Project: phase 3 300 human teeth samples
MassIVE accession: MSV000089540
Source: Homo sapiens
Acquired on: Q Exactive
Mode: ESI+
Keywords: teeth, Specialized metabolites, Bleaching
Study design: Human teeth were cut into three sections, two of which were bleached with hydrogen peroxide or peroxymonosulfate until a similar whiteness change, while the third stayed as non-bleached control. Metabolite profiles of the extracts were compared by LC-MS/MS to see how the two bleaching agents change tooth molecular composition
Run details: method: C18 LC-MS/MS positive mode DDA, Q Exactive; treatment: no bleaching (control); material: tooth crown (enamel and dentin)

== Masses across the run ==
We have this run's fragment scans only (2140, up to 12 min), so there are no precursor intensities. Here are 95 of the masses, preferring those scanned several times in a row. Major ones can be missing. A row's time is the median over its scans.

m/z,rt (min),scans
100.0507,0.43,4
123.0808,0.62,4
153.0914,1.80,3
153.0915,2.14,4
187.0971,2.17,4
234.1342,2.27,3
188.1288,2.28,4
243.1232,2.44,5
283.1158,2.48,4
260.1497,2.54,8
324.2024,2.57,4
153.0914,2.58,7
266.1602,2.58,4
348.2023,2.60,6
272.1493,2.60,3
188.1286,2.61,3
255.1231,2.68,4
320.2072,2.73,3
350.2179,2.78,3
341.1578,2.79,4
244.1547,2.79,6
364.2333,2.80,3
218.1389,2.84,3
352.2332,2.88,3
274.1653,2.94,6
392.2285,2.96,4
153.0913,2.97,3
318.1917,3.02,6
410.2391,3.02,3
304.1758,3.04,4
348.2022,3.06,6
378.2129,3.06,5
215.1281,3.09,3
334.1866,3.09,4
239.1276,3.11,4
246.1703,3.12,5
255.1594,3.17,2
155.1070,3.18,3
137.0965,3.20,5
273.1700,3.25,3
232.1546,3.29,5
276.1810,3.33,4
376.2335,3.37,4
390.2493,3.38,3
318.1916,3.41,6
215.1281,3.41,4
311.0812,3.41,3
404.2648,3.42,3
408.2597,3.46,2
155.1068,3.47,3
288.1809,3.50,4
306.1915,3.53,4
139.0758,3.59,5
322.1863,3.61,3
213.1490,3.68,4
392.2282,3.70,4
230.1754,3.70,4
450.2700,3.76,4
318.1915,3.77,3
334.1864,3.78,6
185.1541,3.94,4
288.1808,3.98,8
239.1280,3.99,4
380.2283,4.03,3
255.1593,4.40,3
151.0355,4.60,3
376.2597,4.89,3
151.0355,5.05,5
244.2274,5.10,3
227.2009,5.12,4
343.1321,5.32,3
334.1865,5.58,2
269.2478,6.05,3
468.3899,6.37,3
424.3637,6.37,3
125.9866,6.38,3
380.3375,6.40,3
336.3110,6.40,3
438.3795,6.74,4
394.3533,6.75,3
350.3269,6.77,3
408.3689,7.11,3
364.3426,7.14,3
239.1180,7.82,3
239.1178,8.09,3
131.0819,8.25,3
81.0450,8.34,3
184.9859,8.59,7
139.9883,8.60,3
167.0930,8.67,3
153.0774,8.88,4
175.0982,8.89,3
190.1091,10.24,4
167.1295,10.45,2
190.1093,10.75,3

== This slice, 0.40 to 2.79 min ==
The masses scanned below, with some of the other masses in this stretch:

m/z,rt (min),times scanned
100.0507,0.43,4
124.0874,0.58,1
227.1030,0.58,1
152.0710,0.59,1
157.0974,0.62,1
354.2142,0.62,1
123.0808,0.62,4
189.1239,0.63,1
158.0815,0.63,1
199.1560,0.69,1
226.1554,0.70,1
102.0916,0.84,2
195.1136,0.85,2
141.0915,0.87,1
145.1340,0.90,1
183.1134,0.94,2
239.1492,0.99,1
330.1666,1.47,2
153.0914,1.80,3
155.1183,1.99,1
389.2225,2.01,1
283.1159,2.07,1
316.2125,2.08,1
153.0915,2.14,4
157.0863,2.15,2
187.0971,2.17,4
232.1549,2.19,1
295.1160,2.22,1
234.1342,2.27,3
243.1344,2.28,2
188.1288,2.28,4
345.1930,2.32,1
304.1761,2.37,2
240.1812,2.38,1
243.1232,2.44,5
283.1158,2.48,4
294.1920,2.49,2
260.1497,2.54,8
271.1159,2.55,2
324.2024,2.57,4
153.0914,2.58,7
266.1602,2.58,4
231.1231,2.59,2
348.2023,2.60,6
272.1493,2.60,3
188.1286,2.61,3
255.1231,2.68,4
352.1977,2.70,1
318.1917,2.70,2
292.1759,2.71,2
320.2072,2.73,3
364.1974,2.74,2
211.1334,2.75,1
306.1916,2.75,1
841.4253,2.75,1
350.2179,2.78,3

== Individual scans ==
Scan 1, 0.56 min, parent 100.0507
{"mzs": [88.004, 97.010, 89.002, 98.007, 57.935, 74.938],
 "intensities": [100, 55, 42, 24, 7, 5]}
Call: Composition C3H6N3O+; not identified further. This scan alone may not settle the call. Some main peaks are unassigned, so the spectrum may be mixed.

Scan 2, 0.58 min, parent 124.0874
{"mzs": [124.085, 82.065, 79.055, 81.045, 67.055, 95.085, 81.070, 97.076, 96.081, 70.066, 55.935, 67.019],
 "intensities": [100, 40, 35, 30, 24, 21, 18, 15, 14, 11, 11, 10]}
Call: Composition C6H10N3+; not identified further. Estimated probability 0.95.
Candidates for C6H9N3 [M+H]+, with the chance of each:
- 0.06 2-amino-4,6-dimethylpyrimidine, Cc1cc(C)nc(N)n1
- 0.04 Ampyzine, CN(C)c1cnccn1
- 0.03 benzene-1,2,4-triamine, Nc1ccc(N)c(N)c1
- 0.87 not listed
Peaks:
- 67.055 C5H7+
- 70.066 C4H8N+
- 81.045 C4H5N2+
- 82.065 C5H8N+
- 97.076 C5H9N2+

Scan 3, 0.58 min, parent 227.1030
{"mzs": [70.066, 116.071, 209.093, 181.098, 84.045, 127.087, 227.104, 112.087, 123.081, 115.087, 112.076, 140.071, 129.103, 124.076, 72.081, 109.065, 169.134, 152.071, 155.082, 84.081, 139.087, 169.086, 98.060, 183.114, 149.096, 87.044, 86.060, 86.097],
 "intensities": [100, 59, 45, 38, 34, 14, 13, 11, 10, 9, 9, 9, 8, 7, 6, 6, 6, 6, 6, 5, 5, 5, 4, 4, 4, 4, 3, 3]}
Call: Ion C10H15N2O4+, likely [M+H]+ of C10H14N2O4; structure open. Estimated probability 0.97. Likely class: Carboxylic acids and derivatives.
Peaks:
- 70.066 C4H8N+
- 72.081 C4H10N+
- 84.045 C4H6NO+
- 84.081 C5H10N+
- 98.060 C5H8NO+
- 109.065 C7H9O+
- 112.076 C6H10NO+
- 115.087 C5H11N2O+
- 116.071 C5H10NO2+
- 124.076 C7H10NO+
- 127.087 C6H11N2O+
- 129.103 C6H13N2O+
- 139.087 C7H11N2O+
- 140.071 C7H10NO2+
- 152.071 C8H10NO2+
- 155.082 C7H11N2O2+
- 169.086 C9H13O3+
- 181.098 C9H13N2O2+
- 183.114 C9H15N2O2+
- 209.093 C10H13N2O3+
- 227.104 precursor

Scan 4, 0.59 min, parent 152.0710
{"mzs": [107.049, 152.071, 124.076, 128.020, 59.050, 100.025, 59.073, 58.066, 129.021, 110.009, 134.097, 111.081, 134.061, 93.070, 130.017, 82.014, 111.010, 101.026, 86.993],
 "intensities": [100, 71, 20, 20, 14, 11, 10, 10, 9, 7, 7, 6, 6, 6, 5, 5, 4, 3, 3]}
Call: Composition C8H10NO2+; not identified further. Estimated probability 1.00.
Peaks:
- 59.050 C3H7O+
- 93.070 C7H9+
- 107.049 C7H7O+
- 124.076 C7H10NO+
- 134.061 C8H8NO+
- 152.071 precursor

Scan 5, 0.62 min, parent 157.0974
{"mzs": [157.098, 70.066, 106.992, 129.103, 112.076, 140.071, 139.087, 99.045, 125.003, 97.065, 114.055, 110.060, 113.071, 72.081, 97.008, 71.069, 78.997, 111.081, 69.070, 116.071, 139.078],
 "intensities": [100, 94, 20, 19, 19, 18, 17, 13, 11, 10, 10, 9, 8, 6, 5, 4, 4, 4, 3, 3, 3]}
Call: Composition C7H13N2O2+; not identified further. Estimated probability 1.00.
Peaks:
- 70.066 C4H8N+
- 72.081 C4H10N+
- 97.065 C6H9O+
- 99.045 C5H7O2+
- 110.060 C6H8NO+
- 112.076 C6H10NO+
- 113.071 C5H9N2O+
- 114.055 C5H8NO2+
- 129.103 C6H13N2O+
- 139.087 C7H11N2O+
- 140.071 C7H10NO2+
- 157.098 precursor

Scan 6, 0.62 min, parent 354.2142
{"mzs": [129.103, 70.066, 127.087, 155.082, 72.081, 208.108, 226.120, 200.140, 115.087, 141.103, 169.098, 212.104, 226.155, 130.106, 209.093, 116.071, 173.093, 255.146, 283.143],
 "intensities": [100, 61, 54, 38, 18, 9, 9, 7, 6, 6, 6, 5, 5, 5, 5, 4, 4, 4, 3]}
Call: Ion C16H28N5O4+, likely [M+H]+ of C16H27N5O4; structure open. Estimated probability 0.96.
Candidates for C16H27N5O4 [M+H]+, with the chance of each:
- 0.09 CC(NC(=O)C1CCCN1C(=O)CN)C(=O)NCC(=O)N1CCCC1 (in silico)
- 0.03 CNC(=O)C1CCCN1C(=O)C(C)NC(=O)C1CCCN1C(=O)CN (in silico)
- 0.88 not listed
Peaks:
- 70.066 C4H8N+
- 72.081 C4H10N+
- 115.087 C5H11N2O+
- 116.071 C5H10NO2+
- 127.087 C6H11N2O+
- 129.103 C6H13N2O+
- 141.103 C7H13N2O+
- 155.082 C7H11N2O2+
- 169.098 C8H13N2O2+
- 173.093 C7H13N2O3+
- 200.140 C9H18N3O2+
- 208.108 C10H14N3O2+
- 209.093 C10H13N2O3+
- 212.104 C9H14N3O3+
- 226.120 C10H16N3O3+
- 226.155 C11H20N3O2+

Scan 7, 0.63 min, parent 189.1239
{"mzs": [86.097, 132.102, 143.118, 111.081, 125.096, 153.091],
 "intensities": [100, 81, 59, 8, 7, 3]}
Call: Ion C8H17N2O3+, likely [M+H]+ of C8H16N2O3; structure open. Estimated probability 0.97. Likely class: Carboxylic acids and derivatives.
Candidates for C8H16N2O3 [M+H]+, with the chance of each:
- 0.15 Gly-Ile, CCC(C)C(NC(=O)CN)C(=O)O
- 0.12 Gly-Leu, CC(C)CC(NC(=O)CN)C(=O)O
- 0.73 not listed
Peaks:
- 86.097 C5H12N+
- 111.081 C7H11O+
- 132.102 C6H14NO2+
- 143.118 C7H15N2O+

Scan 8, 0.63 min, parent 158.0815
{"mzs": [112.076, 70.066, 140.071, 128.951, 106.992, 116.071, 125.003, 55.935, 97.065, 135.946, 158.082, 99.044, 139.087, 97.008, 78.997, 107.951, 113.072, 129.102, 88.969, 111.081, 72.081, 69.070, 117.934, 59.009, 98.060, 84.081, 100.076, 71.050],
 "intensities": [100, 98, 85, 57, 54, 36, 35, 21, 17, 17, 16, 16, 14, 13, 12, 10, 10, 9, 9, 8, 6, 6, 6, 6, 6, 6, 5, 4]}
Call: Ion C7H12NO3+, likely [M+H]+ of C7H11NO3; structure open. Estimated probability 0.98.
Candidates for C7H11NO3 [M+H]+, with the chance of each:
- 0.46 N-acetylproline, CC(=O)N1CCCC1C(=O)O
- 0.54 not listed
Peaks:
- 69.070 C5H9+
- 70.066 C4H8N+
- 71.050 C4H7O+
- 72.081 C4H10N+
- 84.081 C5H10N+
- 97.065 C6H9O+
- 98.060 C5H8NO+
- 99.044 C5H7O2+
- 100.076 C5H10NO+
- 112.076 C6H10NO+
- 116.071 C5H10NO2+
- 140.071 C7H10NO2+
- 158.082 precursor

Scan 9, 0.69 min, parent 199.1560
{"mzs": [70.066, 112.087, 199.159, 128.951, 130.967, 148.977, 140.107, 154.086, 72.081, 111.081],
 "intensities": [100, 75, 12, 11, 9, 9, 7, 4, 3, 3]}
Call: Composition C9H19N4O+; not identified further. Estimated probability 1.00.
Peaks:
- 70.066 C4H8N+
- 112.087 C5H10N3+
- 140.107 C8H14NO+

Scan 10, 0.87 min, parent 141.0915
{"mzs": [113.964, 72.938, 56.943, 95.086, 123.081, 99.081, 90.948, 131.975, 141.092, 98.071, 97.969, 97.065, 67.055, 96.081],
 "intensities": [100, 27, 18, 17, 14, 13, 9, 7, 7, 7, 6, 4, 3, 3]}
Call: Ion C8H13O2+, likely [M+H]+ of C8H12O2; structure open. Some main peaks are unassigned, so the spectrum may be mixed.

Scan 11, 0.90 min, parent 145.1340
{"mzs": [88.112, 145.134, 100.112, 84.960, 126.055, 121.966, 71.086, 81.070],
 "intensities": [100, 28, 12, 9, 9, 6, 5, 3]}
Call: Ion C7H17N2O+, likely [M+H]+ of C7H16N2O; structure open. Estimated probability 0.92. Likely class: Carboxylic acids and derivatives. This scan alone may not settle the call.
Peaks:
- 71.086 C5H11+
- 88.112 C5H14N+
- 100.112 C6H14N+
- 145.134 precursor

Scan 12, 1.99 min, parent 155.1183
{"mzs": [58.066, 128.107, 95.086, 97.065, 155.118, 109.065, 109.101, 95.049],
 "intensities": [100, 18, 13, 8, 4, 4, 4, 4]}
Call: Ion C8H15N2O+, likely [M+H]+ of C8H14N2O; structure open. Estimated probability 0.77.
Peaks:
- 58.066 C3H8N+
- 95.086 C7H11+
- 97.065 C6H9O+
- 128.107 C7H14NO+
- 155.118 precursor

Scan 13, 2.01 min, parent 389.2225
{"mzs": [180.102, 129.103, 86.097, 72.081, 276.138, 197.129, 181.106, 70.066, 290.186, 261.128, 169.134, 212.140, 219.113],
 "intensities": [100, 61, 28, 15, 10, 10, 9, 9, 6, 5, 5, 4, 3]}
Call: Ranked ion formulas (unconfirmed): C25H29N2O2+, score 0.68; C17H33N4O4S+, score 0.13. Top candidate: [M+H]+ of C25H28N2O2. Assuming C25H29N2O2+: assigned ions: 276.138 C19H18NO+, 261.128 C19H17O+, 197.129 C10H17N2O2+, 180.102 C10H14NO2+, 169.134 C9H17N2O+, 129.103 C6H13N2O+, 86.097 C5H12N+, 72.081 C4H10N+, 70.066 C4H8N+. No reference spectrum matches.

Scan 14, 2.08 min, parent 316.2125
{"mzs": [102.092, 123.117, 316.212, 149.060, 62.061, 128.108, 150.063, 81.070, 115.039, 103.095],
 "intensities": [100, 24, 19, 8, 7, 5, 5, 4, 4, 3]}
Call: Ion C16H30NO5+, likely [M+H]+ of C16H29NO5; structure open. Estimated probability 0.90.
Candidates for C16H29NO5 [M+H]+, with the chance of each:
- 0.11 COC(=O)CCC(=O)OCCN1C(C)(C)CC(O)CC1(C)C
- 0.03 CC1(C)CC(OC(=O)CCCC(=O)O)CC(C)(C)N1CCO (in silico)
- 0.03 COC(=O)CCC(=O)OC1CC(C)(C)N(CCO)C(C)(C)C1 (in silico)
- 0.83 not listed
Peaks:
- 62.061 C2H8NO+
- 81.070 C6H9+
- 102.092 C5H12NO+
- 123.117 C9H15+
- 128.108 C7H14NO+
- 149.060 C9H9O2+
- 316.212 precursor

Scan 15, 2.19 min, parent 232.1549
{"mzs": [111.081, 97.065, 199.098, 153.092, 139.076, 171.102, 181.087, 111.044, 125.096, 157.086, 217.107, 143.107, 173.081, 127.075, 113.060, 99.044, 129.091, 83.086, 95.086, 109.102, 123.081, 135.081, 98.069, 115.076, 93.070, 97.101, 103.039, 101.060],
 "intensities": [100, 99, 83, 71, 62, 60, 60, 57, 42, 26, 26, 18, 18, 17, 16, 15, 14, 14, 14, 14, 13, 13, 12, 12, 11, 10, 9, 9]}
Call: Ion C11H22NO4+, likely [M+NH4]+ of C11H18O4; structure open. Estimated probability 0.90.
Peaks:
- 83.086 C6H11+
- 93.070 C7H9+
- 95.086 C7H11+
- 97.065 C6H9O+
- 97.101 C7H13+
- 99.044 C5H7O2+
- 101.060 C5H9O2+
- 103.039 C4H7O3+
- 109.102 C8H13+
- 111.044 C6H7O2+
- 111.081 C7H11O+
- 113.060 C6H9O2+
- 115.076 C6H11O2+
- 125.096 C8H13O+
- 127.075 C7H11O2+
- 129.091 C7H13O2+
- 135.081 C9H11O+
- 139.076 C8H11O2+
- 143.107 C8H15O2+
- 153.092 C9H13O2+
- 157.086 C8H13O3+
- 171.102 C9H15O3+
- 173.081 C8H13O4+

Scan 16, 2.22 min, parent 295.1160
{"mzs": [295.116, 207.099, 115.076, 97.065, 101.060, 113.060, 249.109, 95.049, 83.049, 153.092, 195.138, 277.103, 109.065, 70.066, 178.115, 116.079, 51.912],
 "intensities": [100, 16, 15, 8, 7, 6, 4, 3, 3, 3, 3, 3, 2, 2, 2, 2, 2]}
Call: Low-mass fragments fit 153.092 C9H13O2+, 115.076 C6H11O2+, 113.060 C6H9O2+, 109.065 C7H9O+, 101.060 C5H9O2+, 97.065 C6H9O+, 95.049 C6H7O+, 83.049 C5H7O+, 70.066 C4H8N+. No formula scored well. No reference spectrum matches.

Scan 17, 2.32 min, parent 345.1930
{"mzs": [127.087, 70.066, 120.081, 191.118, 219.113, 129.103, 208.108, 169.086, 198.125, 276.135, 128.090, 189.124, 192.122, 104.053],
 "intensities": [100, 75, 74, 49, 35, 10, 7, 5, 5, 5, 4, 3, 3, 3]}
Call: Ion formula probably C18H25N4O3+. This ion alone may not settle the call. Estimated probability 0.67.
Peaks:
- 70.066 C4H8N+
- 120.081 C8H10N+
- 127.087 C6H11N2O+
- 129.103 C6H13N2O+
- 169.086 C9H13O3+
- 191.118 C11H15N2O+
- 198.125 C9H16N3O2+
- 208.108 C10H14N3O2+
- 219.113 C12H15N2O2+
- 276.135 C14H18N3O3+

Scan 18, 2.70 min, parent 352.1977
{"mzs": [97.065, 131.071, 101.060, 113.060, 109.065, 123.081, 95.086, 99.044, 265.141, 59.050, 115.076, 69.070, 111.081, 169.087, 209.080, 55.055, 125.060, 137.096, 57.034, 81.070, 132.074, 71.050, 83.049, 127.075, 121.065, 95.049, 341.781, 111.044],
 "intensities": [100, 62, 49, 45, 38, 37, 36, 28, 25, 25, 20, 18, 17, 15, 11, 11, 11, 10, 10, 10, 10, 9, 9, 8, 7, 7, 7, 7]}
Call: Ion C15H30NO8+, likely [M+NH4]+ of C15H26O8; structure open. Estimated probability 0.90.
Peaks:
- 55.055 C4H7+
- 57.034 C3H5O+
- 59.050 C3H7O+
- 69.070 C5H9+
- 71.050 C4H7O+
- 81.070 C6H9+
- 83.049 C5H7O+
- 95.049 C6H7O+
- 95.086 C7H11+
- 97.065 C6H9O+
- 99.044 C5H7O2+
- 101.060 C5H9O2+
- 109.065 C7H9O+
- 111.044 C6H7O2+
- 111.081 C7H11O+
- 113.060 C6H9O2+
- 115.076 C6H11O2+
- 121.065 C8H9O+
- 125.060 C7H9O2+
- 127.075 C7H11O2+
- 131.071 C6H11O3+
- 137.096 C9H13O+
- 169.087 C9H13O3+

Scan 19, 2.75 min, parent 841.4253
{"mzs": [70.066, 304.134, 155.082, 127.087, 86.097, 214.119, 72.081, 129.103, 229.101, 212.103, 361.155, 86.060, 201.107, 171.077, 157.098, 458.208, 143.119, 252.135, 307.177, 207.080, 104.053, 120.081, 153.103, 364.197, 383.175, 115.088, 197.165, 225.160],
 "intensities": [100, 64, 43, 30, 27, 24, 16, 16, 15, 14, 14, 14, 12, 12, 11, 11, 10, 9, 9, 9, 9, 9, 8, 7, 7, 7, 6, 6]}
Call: Low-mass fragments fit 171.077 C7H11N2O3+, 157.098 C7H13N2O2+, 155.082 C7H11N2O2+, 153.103 C8H13N2O+, 129.103 C6H13N2O+, 127.087 C6H11N2O+, 120.081 C8H10N+, 115.088 C5H11N2O+, 86.097 C5H12N+, 86.060 C4H8NO+, 72.081 C4H10N+, 70.066 C4H8N+. No formula scored well. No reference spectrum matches.

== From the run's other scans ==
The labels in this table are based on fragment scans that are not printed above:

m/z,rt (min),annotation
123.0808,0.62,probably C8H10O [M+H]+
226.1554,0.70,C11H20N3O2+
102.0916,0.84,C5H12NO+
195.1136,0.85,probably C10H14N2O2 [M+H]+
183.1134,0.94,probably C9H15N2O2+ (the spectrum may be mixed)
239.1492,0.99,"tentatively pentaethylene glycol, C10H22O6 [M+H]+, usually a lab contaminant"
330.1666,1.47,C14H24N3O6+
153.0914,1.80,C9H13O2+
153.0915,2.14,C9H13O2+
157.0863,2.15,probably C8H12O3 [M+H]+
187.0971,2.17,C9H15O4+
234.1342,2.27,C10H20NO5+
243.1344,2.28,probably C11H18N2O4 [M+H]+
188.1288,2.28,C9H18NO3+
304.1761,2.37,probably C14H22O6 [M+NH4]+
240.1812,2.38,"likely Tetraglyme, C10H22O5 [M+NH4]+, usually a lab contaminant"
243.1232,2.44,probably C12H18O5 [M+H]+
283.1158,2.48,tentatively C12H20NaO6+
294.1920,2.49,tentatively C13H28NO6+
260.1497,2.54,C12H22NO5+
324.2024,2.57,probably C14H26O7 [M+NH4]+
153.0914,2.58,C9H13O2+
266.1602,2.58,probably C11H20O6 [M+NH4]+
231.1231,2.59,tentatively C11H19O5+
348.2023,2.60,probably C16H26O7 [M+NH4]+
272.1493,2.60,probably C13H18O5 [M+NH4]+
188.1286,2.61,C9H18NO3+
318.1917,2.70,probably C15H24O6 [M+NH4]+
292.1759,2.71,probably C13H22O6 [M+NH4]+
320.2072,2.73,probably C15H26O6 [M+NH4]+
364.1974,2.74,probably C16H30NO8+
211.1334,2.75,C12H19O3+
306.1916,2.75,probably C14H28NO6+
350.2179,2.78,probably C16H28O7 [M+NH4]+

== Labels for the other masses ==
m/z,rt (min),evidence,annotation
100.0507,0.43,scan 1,probably C3H6N3O+ (the spectrum may be mixed)
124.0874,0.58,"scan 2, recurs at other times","C6H10N3+ (perhaps background, or a peak's tail)"
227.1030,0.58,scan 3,probably C10H14N2O4 [M+H]+
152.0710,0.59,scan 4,C8H10NO2+
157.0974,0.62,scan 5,C7H13N2O2+
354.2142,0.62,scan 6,probably C16H27N5O4 [M+H]+
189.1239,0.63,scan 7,probably C8H16N2O3 [M+H]+
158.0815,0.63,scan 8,probably C7H11NO3 [M+H]+
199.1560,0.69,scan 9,C9H19N4O+
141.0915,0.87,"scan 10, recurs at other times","probably C8H12O2 [M+H]+ (the spectrum may be mixed) (perhaps background, or a peak's tail)"
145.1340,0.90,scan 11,probably C7H16N2O [M+H]+
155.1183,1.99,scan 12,probably C8H14N2O [M+H]+
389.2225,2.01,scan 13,no label
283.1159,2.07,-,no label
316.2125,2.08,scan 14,probably C16H29NO5 [M+H]+
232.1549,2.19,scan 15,probably C11H18O4 [M+NH4]+
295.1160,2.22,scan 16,no label
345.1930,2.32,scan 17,tentatively C18H25N4O3+
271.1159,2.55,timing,probably [M+Na]+ of the molecule that gives 266.1602 (C11H20O6)
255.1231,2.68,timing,probably [M+H]+ of the molecule that gives 272.1493 (C13H18O5)
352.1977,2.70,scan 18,probably C15H26O8 [M+NH4]+
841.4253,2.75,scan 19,no label

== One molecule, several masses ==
- At 2.58 min, 2 masses probably come from one molecule, C11H20O6: 266.1602 [M+NH4]+ and 271.1159 [M+Na]+.
- At 2.60 min, 2 masses probably come from one molecule, C13H18O5: 272.1493 [M+NH4]+ and 255.1231 [M+H]+.